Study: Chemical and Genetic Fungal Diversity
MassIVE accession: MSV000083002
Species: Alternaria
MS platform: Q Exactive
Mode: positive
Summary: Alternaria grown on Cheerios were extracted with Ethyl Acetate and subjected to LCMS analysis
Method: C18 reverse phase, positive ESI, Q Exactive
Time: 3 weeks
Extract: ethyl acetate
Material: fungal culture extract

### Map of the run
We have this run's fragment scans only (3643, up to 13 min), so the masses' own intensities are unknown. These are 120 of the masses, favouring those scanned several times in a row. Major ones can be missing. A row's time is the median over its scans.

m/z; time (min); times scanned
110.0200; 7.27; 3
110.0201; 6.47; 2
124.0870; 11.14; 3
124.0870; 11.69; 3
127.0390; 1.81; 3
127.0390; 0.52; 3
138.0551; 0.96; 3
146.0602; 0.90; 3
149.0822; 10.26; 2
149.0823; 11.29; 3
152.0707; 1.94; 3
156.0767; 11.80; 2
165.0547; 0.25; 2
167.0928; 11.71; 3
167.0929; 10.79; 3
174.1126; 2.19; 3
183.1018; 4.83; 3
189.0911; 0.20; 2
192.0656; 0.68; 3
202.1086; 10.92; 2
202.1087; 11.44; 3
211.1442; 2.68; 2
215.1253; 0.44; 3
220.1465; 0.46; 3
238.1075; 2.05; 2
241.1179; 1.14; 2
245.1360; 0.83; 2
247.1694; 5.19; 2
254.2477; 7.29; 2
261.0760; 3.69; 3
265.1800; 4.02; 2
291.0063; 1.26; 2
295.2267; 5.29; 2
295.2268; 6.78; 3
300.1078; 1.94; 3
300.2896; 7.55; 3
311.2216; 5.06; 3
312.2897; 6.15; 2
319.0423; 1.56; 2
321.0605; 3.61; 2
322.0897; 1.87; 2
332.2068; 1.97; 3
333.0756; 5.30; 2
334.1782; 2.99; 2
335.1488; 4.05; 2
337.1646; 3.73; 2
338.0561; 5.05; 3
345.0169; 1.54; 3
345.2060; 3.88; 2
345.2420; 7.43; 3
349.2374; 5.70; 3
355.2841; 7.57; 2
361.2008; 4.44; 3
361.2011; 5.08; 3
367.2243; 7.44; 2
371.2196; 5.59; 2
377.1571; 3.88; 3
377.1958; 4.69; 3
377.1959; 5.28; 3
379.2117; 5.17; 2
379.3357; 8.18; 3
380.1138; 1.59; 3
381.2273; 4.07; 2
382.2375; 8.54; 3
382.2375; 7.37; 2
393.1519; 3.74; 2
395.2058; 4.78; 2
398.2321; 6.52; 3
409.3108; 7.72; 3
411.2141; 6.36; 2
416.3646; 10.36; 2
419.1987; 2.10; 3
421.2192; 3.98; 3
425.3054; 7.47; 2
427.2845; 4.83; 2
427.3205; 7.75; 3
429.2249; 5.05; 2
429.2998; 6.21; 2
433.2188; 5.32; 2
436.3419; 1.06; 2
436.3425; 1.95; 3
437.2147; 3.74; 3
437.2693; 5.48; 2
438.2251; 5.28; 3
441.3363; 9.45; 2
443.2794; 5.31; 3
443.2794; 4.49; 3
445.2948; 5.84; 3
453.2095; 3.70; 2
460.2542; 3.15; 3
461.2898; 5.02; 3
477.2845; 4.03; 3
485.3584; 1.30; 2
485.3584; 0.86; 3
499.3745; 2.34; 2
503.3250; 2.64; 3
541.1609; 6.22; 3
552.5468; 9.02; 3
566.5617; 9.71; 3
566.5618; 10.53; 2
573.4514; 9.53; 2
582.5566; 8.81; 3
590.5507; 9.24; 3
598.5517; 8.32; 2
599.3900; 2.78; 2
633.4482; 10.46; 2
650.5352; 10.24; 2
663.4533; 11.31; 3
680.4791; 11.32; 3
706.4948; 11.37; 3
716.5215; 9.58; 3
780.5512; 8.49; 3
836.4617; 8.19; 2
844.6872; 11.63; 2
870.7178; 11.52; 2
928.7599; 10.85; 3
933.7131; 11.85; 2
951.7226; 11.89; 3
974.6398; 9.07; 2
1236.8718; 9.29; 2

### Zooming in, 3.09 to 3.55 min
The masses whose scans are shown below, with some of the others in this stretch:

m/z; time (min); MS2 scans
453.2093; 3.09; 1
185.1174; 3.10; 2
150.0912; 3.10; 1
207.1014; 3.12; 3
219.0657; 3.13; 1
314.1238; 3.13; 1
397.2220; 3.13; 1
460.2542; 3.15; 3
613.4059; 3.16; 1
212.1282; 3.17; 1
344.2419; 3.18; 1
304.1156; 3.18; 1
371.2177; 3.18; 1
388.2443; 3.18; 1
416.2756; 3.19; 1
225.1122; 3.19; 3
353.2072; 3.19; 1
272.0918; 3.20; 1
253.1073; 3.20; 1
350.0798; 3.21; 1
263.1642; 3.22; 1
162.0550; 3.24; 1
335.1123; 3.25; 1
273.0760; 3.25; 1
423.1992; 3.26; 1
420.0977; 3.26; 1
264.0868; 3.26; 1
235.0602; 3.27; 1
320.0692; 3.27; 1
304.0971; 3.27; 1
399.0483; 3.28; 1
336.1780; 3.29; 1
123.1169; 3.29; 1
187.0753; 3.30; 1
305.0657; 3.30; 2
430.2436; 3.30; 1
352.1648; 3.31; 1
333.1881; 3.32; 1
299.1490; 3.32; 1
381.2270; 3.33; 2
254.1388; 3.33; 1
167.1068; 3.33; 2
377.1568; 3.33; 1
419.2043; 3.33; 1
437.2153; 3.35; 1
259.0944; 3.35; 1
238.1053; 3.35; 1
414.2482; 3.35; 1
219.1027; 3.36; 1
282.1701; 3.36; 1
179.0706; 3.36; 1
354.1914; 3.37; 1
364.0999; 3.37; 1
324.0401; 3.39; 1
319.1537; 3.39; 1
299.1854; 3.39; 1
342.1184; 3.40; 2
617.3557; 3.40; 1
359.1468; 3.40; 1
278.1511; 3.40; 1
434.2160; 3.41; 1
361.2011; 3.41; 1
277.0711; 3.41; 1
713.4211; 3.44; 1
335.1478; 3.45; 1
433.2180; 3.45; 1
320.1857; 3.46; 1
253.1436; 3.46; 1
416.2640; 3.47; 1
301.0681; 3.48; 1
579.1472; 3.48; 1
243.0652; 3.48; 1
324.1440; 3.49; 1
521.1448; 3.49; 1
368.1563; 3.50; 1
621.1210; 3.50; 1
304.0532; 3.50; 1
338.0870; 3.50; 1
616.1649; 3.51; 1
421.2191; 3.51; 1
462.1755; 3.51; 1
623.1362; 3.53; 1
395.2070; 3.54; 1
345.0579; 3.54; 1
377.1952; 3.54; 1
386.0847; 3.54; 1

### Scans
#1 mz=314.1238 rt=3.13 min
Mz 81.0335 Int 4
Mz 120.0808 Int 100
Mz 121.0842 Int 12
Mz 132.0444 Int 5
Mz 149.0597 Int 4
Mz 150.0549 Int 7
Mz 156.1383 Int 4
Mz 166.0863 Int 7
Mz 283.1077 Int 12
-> Ion C14H20NO7+, likely [M+H]+ of C14H19NO7; structure open.
Assigned peaks:
120.0808 C8H10N+
132.0444 C8H6NO+
150.0549 C8H8NO2+
166.0863 C9H12NO2+
Possible structures for C14H19NO7 [M+H]+ (probability):
18% O=C(O)C(Cc1ccccc1)NC(=O)C(O)C(O)C(O)CO (in silico)
82% other

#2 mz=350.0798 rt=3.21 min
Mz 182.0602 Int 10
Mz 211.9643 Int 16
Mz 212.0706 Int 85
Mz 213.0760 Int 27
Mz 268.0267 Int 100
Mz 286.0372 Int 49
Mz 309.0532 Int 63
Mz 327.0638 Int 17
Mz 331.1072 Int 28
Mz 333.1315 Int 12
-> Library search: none. Formula candidates: C15H19Cl2N3NaO+ 0.11.

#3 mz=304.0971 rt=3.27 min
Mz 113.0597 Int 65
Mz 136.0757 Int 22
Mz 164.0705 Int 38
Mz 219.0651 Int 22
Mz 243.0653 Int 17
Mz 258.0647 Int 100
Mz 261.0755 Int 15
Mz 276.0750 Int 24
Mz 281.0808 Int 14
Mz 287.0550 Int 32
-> Reads as metal adduct ion.

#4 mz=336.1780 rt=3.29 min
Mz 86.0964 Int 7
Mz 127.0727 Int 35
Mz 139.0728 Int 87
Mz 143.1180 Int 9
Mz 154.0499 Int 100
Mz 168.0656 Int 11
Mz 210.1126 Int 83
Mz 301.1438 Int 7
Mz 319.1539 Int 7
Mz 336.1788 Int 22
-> Ion formula probably C16H27NNaO5+. Another ion of the same compound would help confirm this.
Assigned peaks:
86.0964 C5H12N+
127.0727 C5H12NaO2+
139.0728 C6H12NaO2+
154.0499 C7H8NO3+
168.0656 C8H10NO3+
210.1126 C11H16NO3+
336.1788 C16H27NNaO5+ (precursor)

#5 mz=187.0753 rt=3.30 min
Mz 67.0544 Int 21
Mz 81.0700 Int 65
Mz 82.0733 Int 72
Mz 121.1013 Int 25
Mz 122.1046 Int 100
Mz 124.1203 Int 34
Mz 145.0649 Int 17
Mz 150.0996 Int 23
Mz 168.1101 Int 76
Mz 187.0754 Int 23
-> Ion formula probably C12H11O2+. This scan alone may not settle the call. Much of the strong signal is not assigned to this ion.

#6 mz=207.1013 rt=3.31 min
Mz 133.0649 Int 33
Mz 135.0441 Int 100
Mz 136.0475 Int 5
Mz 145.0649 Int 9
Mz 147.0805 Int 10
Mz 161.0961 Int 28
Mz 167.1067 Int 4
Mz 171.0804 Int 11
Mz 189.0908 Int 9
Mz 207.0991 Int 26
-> Composition C12H15O3+; not identified further. This scan alone may not settle the call.
Assigned peaks:
133.0649 C9H9O+ (C3H6O2 lost)
135.0441 C8H7O2+ (C4H8O lost)
145.0649 C10H9O+ (C2H6O2 lost)
147.0805 C10H11O+ (C2H4O2 lost)
161.0961 C11H13O+ (CH2O2 lost)
171.0804 C12H11O+ (2 H2O lost)
189.0908 C12H13O2+ (H2O lost)

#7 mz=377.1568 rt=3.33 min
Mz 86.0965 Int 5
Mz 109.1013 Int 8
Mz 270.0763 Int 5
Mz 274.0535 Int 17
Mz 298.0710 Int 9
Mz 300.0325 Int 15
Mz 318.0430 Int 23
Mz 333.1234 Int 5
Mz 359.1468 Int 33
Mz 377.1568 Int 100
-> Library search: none. No confident formula. Neutral losses: H2O to 359.1468. By mass alone: 109.1013 C8H13+, 86.0965 C5H12N+.

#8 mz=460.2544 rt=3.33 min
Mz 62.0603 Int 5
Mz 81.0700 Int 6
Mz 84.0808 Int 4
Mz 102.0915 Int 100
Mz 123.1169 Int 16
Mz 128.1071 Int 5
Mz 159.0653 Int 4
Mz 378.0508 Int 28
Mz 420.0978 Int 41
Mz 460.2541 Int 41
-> Ion C22H38NO9+, likely [M+H]+ of C22H37NO9; structure open. This scan alone may not settle the call.
Assigned peaks:
62.0603 C2H8NO+
81.0700 C6H9+
102.0915 C5H12NO+
123.1169 C9H15+
128.1071 C7H14NO+
159.0653 C7H11O4+
460.2541 C22H38NO9+ (precursor)
Possible structures for C22H37NO9 [M+H]+ (probability):
13% COC(=O)CCC(=O)OCCOC(=O)CCC(=O)OCCN1C(C)(C)CC(O)CC1(C)C (in silico)
87% other

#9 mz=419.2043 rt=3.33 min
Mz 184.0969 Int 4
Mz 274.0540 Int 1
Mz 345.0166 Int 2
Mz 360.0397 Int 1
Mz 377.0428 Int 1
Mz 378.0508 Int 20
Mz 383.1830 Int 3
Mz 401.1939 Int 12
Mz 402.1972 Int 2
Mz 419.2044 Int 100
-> Ion C21H32NaO7+, likely [M+Na]+ of C21H32O7; structure open.

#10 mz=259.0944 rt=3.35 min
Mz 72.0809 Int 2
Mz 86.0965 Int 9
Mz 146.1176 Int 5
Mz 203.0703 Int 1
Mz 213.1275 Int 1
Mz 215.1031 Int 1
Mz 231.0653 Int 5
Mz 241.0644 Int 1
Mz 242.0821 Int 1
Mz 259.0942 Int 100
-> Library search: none. No confident formula. By mass alone: 86.0965 C5H12N+, 72.0809 C4H10N+.

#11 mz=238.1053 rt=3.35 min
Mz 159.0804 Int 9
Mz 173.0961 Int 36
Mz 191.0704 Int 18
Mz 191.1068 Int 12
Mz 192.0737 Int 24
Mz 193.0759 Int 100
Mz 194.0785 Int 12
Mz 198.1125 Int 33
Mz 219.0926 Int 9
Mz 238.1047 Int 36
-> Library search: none. No confident formula.

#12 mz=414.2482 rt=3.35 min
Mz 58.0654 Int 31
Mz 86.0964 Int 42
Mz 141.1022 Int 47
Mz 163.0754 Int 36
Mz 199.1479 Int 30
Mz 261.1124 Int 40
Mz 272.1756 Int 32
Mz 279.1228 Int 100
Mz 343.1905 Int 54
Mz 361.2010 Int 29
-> Ion C21H36NO7+, likely [M+H]+ of C21H35NO7; structure open. This scan alone may not settle the call.
Assigned peaks:
58.0654 C3H8N+
86.0964 C5H12N+
163.0754 C10H11O2+
199.1479 C15H19+
343.1905 C21H27O4+
361.2010 C21H29O5+ (2 H2O + NH3 lost)

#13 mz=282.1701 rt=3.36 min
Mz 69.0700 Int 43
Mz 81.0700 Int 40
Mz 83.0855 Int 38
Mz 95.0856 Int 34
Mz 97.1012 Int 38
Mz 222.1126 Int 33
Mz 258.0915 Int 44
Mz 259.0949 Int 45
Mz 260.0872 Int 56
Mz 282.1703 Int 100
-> Ion formula probably C15H24NO4+.
Assigned peaks:
69.0700 C5H9+
81.0700 C6H9+
83.0855 C6H11+
95.0856 C7H11+
97.1012 C7H13+
222.1126 C12H16NO3+ (C3H8O lost)
282.1703 C15H24NO4+ (precursor)

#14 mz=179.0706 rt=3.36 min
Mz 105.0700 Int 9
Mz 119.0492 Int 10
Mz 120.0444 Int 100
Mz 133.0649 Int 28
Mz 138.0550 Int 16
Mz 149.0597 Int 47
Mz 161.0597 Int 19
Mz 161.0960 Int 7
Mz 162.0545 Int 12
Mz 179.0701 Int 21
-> Ion C10H11O3+, likely [M+H]+ of C10H10O3; structure open.

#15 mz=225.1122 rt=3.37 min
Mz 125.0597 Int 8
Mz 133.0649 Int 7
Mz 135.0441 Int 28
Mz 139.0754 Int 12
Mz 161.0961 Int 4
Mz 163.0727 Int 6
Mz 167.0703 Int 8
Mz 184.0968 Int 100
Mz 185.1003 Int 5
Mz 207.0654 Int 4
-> Ion C12H17O4+, likely [M+H]+ of C12H16O4; structure open. Much of the strong signal is not assigned to this ion.

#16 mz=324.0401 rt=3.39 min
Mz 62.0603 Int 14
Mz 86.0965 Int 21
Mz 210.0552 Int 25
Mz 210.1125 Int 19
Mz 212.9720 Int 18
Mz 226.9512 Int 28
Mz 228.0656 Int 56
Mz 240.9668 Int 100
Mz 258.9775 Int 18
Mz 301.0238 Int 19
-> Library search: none. No confident formula. By mass alone: 86.0965 C5H12N+, 62.0603 C2H8NO+.

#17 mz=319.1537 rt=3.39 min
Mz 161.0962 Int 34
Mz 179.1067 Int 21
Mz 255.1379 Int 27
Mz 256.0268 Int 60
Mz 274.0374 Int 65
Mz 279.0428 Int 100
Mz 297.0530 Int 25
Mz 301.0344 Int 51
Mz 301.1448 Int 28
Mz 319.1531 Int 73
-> Ion C18H23O5+, likely [M+H]+ of C18H22O5; structure open. Much of the strong signal is not assigned to this ion.

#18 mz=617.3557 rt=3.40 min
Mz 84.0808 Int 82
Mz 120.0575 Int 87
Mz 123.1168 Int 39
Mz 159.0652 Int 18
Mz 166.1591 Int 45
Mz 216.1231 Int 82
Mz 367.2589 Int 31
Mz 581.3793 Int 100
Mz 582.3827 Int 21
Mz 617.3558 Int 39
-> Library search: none. No confident formula. Neutral losses: HCl to 581.3793. By mass alone: 166.1591 C11H20N+, 159.0652 C7H11O4+, 123.1168 C9H15+, 84.0808 C5H10N+.

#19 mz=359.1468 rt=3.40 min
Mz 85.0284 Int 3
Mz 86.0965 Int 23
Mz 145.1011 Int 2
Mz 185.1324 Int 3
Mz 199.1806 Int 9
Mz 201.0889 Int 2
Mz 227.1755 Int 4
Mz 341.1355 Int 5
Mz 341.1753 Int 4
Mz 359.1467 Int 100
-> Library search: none. No confident formula. Neutral losses: H2O to 341.1355. By mass alone: 145.1011 C11H13+, 86.0965 C5H12N+, 85.0284 C4H5O2+.

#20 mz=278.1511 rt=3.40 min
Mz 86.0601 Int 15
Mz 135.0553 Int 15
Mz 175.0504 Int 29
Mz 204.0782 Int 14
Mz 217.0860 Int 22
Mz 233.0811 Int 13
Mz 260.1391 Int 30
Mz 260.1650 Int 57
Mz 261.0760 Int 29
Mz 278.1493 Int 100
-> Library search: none. No confident formula. By mass alone: 86.0601 C4H8NO+.

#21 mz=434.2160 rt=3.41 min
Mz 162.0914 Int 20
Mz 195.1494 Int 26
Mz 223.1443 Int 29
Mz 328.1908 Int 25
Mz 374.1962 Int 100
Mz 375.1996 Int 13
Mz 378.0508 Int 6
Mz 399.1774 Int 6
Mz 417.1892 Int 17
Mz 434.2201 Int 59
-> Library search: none. No confident formula. Neutral losses: NH3 to 417.1892.

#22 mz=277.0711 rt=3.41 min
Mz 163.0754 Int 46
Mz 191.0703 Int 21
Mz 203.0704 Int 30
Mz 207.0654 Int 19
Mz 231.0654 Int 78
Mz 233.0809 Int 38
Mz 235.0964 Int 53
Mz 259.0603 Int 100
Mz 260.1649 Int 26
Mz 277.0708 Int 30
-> Ion C14H13O6+, likely [M+H]+ of C14H12O6; structure open.
Assigned peaks:
163.0754 C10H11O2+
191.0703 C11H11O3+ (C3H2O3 lost)
203.0704 C12H11O3+ (C2H2O3 lost)
207.0654 C11H11O4+ (C3H2O2 lost)
231.0654 C13H11O4+ (CH2O2 lost)
233.0809 C13H13O4+ (CO2 lost)
259.0603 C14H11O5+ (H2O lost)
277.0708 C14H13O6+ (precursor)

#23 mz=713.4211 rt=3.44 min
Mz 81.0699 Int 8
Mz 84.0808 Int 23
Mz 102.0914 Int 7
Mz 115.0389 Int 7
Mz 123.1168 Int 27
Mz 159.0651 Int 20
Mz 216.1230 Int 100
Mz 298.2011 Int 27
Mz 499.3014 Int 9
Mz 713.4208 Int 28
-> Ion formula probably C36H61N2O12+.
Assigned peaks:
81.0699 C6H9+
84.0808 C5H10N+
102.0914 C5H12NO+
115.0389 C5H7O3+
123.1168 C9H15+
159.0651 C7H11O4+
216.1230 C10H18NO4+
298.2011 C16H28NO4+
499.3014 C25H43N2O8+
713.4208 C36H61N2O12+ (precursor)

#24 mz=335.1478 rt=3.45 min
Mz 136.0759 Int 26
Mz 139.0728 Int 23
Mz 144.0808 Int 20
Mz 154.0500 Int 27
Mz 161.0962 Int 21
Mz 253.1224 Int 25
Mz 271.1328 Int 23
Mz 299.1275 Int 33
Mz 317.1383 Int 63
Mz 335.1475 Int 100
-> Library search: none. No confident formula. Neutral losses: H2O to 317.1383, 2 H2O to 299.1275, CH2O2 + H2O to 271.1328. By mass alone: 154.0500 C7H8NO3+, 144.0808 C10H10N+, 136.0759 C8H10NO+.

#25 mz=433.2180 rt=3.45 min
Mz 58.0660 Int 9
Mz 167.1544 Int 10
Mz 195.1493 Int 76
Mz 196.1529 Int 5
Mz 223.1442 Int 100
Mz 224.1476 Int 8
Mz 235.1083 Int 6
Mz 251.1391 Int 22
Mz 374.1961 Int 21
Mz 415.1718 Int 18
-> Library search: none. Formula candidates: C19H33N2O9+ 0.25. By mass alone: 167.1544 C10H19N2+.

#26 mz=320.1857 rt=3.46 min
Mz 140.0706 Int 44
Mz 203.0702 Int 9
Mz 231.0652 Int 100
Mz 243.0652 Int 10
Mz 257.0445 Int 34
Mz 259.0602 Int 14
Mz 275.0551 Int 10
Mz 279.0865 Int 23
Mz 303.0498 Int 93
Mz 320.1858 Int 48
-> Ion formula probably C18H26NO4+. Much of the strong signal is not assigned to this ion.

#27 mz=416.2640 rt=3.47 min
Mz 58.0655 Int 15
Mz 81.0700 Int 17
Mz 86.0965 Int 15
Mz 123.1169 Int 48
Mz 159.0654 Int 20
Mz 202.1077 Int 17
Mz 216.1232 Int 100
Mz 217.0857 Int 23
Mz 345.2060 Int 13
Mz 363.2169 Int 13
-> Ion formula probably C21H38NO7+. This scan alone may not settle the call.
Assigned peaks:
81.0700 C6H9+
123.1169 C9H15+
159.0654 C7H11O4+
202.1077 C9H16NO4+
216.1232 C10H18NO4+
217.0857 C13H13O3+
345.2060 C21H29O4+
363.2169 C21H31O5+ (2 H2O + NH3 lost)

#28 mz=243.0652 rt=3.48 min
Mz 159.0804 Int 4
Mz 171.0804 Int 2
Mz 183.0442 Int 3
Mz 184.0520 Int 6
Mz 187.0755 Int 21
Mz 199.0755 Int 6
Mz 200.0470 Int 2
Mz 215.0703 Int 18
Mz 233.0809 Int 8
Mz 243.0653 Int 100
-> Ion C14H11O4+, likely [M+H]+ of C14H10O4; structure open.
Assigned peaks:
159.0804 C11H11O+ (C3O3 lost)
171.0804 C12H11O+ (C2O3 lost)
183.0442 C12H7O2+ (C2H4O2 lost)
184.0520 C12H8O2+•
187.0755 C12H11O2+ (C2O2 lost)
199.0755 C13H11O2+ (CO2 lost)
215.0703 C13H11O3+ (CO lost)
243.0653 C14H11O4+ (precursor)

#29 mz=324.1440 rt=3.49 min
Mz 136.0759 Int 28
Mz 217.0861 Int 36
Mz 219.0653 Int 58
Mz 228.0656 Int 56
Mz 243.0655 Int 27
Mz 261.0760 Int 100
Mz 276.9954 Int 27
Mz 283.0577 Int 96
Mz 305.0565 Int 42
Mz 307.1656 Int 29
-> Ion formula probably C16H22NO6+.
Assigned peaks:
217.0861 C13H13O3+
219.0653 C12H11O4+
228.0656 C13H10NO3+
243.0655 C14H11O4+
261.0760 C14H13O5+

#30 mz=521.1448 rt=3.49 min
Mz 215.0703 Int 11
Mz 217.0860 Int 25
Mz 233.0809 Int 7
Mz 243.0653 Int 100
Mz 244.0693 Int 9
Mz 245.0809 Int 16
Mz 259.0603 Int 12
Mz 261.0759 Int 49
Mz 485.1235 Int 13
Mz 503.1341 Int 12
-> Ion formula probably C28H25O10+.
Assigned peaks:
215.0703 C13H11O3+
217.0860 C13H13O3+
233.0809 C13H13O4+
243.0653 C14H11O4+
245.0809 C14H13O4+
259.0603 C14H11O5+
261.0759 C14H13O5+
485.1235 C28H21O8+ (2 H2O lost)
503.1341 C28H23O9+ (H2O lost)

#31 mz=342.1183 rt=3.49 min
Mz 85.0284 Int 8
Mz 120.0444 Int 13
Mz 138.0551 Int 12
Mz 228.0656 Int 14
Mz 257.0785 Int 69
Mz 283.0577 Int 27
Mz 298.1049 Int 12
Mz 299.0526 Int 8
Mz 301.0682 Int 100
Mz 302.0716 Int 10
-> Composition C15H20NO8+; not identified further. This scan alone may not settle the call. Much of the strong signal is not assigned to this ion.

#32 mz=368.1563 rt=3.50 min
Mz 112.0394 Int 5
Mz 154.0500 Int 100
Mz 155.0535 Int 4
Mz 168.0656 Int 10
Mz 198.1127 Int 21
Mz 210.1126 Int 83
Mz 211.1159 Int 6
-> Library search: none. No confident formula. By mass alone: 168.0656 C8H10NO3+, 154.0500 C7H8NO3+.

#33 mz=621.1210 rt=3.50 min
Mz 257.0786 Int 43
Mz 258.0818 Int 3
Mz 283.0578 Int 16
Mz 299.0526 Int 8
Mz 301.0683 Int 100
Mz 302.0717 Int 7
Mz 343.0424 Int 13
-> Ion formula probably C29H26NaO14+. Another ion of the same compound would help confirm this.
Assigned peaks:
257.0786 C13H14NaO4+
283.0578 C14H12NaO5+
299.0526 C14H12NaO6+
301.0683 C14H14NaO6+
343.0424 C15H12NaO8+

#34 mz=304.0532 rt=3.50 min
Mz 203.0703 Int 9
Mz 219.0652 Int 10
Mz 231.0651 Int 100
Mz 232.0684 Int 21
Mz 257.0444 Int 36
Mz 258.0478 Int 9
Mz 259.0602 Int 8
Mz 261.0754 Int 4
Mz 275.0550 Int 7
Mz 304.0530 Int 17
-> Composition C15H11O7+; not identified further. What was isolated is the M+1 isotope of that ion.

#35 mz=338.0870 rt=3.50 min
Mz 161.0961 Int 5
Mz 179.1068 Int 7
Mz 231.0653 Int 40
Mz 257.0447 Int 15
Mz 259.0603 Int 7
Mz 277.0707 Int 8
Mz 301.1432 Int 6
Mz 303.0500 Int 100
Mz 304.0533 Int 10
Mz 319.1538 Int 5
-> Tentatively alternarian acid, COc1cc(O)c(C(=O)O)c(-c2c(C)cc(C(=O)O)oc2=O)c1 or a related isomer (C15H12O8, [M+NH4]+).
Assigned peaks:
161.0961 C11H13O+
231.0653 C13H11O4+
257.0447 C14H9O5+
259.0603 C14H11O5+ (CH5NO3 lost)
277.0707 C14H13O6+ (CH3NO2 lost)
303.0500 C15H11O7+ (H2O + NH3 lost)
Possible structures for C15H12O8 [M+NH4]+ (probability):
40% alternarian acid, COc1cc(O)c(C(=O)O)c(-c2c(C)cc(C(=O)O)oc2=O)c1
6% COc1cc(O)cc(-c2c(C)cc(C(=O)O)oc2=O)c1C(=O)O
5% COc1cc(O)c2c(=O)oc(C(=O)O)c(C(C)=CC(=O)O)c2c1
3% COc1cc(O)c(C(=O)O)c(-c2c(C)cc(=O)oc2C(=O)O)c1
46% other

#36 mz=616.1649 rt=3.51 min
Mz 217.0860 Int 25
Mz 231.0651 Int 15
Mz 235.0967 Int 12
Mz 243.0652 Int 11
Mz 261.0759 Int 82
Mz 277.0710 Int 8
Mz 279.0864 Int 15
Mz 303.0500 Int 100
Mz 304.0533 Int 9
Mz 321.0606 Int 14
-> Ion C29H30NO14+, likely [M+NH4]+ of C29H26O14; structure open. This scan alone may not settle the call.
Assigned peaks:
217.0860 C13H13O3+
231.0651 C13H11O4+
235.0967 C13H15O4+
243.0652 C14H11O4+
261.0759 C14H13O5+
277.0710 C14H13O6+
279.0864 C14H15O6+
303.0500 C15H11O7+
321.0606 C15H13O8+

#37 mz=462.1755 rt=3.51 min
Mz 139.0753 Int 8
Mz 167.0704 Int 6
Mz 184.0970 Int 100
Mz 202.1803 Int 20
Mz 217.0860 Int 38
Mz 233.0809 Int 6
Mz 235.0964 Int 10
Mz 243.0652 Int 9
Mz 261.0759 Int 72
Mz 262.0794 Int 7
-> Ion C23H28NO9+, likely [M+H]+ of C23H27NO9; structure open.
Assigned peaks:
139.0753 C8H11O2+
167.0704 C9H11O3+
184.0970 C9H14NO3+
217.0860 C13H13O3+
233.0809 C13H13O4+
235.0964 C13H15O4+
243.0652 C14H11O4+
261.0759 C14H13O5+

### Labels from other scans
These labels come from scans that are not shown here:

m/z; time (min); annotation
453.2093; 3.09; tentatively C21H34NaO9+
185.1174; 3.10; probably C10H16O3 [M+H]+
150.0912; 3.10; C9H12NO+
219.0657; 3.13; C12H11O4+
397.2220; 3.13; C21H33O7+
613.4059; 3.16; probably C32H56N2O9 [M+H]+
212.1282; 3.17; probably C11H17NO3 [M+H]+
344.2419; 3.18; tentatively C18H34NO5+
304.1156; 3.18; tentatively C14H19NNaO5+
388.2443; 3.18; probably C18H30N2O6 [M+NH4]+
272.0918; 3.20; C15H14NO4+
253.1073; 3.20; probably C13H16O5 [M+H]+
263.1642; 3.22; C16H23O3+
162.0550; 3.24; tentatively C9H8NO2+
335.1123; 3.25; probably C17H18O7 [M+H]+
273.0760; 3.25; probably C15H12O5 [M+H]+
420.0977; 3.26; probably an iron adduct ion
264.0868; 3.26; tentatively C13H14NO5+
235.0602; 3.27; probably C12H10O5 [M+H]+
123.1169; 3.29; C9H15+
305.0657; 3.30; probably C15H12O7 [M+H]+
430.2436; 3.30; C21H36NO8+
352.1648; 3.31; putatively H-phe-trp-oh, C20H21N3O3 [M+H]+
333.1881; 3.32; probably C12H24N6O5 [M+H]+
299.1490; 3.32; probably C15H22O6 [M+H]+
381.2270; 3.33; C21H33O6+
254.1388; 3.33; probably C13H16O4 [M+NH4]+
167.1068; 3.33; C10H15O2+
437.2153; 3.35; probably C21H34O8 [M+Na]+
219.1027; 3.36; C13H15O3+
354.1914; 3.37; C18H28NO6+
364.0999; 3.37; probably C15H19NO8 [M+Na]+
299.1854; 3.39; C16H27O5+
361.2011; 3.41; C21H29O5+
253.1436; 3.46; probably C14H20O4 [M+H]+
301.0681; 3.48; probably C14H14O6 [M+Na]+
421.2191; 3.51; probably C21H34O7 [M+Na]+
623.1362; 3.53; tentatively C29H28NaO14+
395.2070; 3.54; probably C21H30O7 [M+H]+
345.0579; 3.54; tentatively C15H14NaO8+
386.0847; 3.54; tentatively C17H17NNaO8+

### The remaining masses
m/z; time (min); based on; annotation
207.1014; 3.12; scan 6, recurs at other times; probably C12H15O3+ (perhaps background, or a peak's tail)
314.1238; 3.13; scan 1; probably C14H19NO7 [M+H]+
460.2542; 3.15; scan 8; probably C22H37NO9 [M+H]+
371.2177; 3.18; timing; probably [M+H]+ of the molecule that gives 388.2443 (C18H30N2O6)
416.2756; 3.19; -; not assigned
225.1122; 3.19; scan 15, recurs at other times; probably C12H16O4 [M+H]+ (the spectrum may be mixed) (perhaps background, or a peak's tail)
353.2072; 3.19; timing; probably [M+H-H2O]+ of the molecule that gives 388.2443 (C18H30N2O6)
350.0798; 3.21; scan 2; not assigned
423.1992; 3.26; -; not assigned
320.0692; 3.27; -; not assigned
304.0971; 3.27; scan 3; probably a metal adduct ion
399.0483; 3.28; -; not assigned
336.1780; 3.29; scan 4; tentatively C16H27NNaO5+
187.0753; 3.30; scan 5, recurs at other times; tentatively C12H11O2+ (the spectrum may be mixed) (perhaps background, or a peak's tail)
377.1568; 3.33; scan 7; not assigned
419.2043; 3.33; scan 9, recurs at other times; probably C21H32O7 [M+Na]+ (perhaps background, or a peak's tail)
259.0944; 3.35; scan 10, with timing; probably [M+Na]+ of the molecule that gives 254.1388 (C13H16O4)
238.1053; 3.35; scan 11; not assigned
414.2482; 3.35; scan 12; probably C21H35NO7 [M+H]+
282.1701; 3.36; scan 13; tentatively C15H24NO4+
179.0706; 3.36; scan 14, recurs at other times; probably C10H10O3 [M+H]+ (perhaps background, or a peak's tail)
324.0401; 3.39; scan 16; not assigned
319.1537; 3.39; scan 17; probably C18H22O5 [M+H]+ (the spectrum may be mixed)
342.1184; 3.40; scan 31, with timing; probably [M+H]+ of the molecule that gives 364.0999 (C15H19NO8)
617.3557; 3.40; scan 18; not assigned
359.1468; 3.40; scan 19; not assigned
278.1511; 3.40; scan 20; not assigned
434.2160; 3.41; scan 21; not assigned
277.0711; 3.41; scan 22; probably C14H12O6 [M+H]+
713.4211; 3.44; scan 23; tentatively C36H61N2O12+
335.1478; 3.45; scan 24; not assigned
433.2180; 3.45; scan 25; not assigned
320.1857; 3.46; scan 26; tentatively C18H26NO4+ (the spectrum may be mixed)
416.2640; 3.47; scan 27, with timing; probably [M+NH4]+ of the molecule that gives 421.2191 (C21H34O7)
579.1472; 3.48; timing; probably [2M+Na]+ of the molecule that gives 301.0681 (C14H14O6)
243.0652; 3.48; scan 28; probably C14H10O4 [M+H]+
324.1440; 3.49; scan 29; tentatively C16H22NO6+
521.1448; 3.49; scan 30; tentatively C28H25O10+
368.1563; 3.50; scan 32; not assigned
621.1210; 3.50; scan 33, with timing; probably [M+Na]+ of the molecule that gives 616.1649 (C29H26O14)
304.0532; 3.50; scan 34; perhaps an isotope peak of C15H11O7+
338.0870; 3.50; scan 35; tentatively alternarian acid or an isomer, C15H12O8 [M+NH4]+
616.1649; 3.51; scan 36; probably C29H26O14 [M+NH4]+
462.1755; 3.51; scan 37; probably C23H27NO9 [M+H]+
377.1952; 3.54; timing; probably [M+H-H2O]+ of the molecule that gives 395.2070 (C21H30O7)

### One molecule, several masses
- At 3.18 min, 3 masses probably come from one molecule, C18H30N2O6: 388.2443 [M+NH4]+, 371.2177 [M+H]+ and 353.2072 [M+H-H2O]+.
- At 3.33 min, 2 masses probably come from one molecule, C13H16O4: 254.1388 [M+NH4]+ and 259.0944 [M+Na]+.
- At 3.37 min, 2 masses probably come from one molecule, C15H19NO8: 364.0999 [M+Na]+ and 342.1184 [M+H]+.
- At 3.48 min, 2 masses probably come from one molecule, C14H14O6: 301.0681 [M+Na]+ and 579.1472 [2M+Na]+.
- At 3.51 min, 2 masses probably come from one molecule, C29H26O14: 616.1649 [M+NH4]+ and 621.1210 [M+Na]+.
- At 3.51 min, 2 masses probably come from one molecule, C21H34O7: 421.2191 [M+Na]+ and 416.2640 [M+NH4]+.
- At 3.54 min, 2 masses probably come from one molecule, C21H30O7: 395.2070 [M+H]+ and 377.1952 [M+H-H2O]+.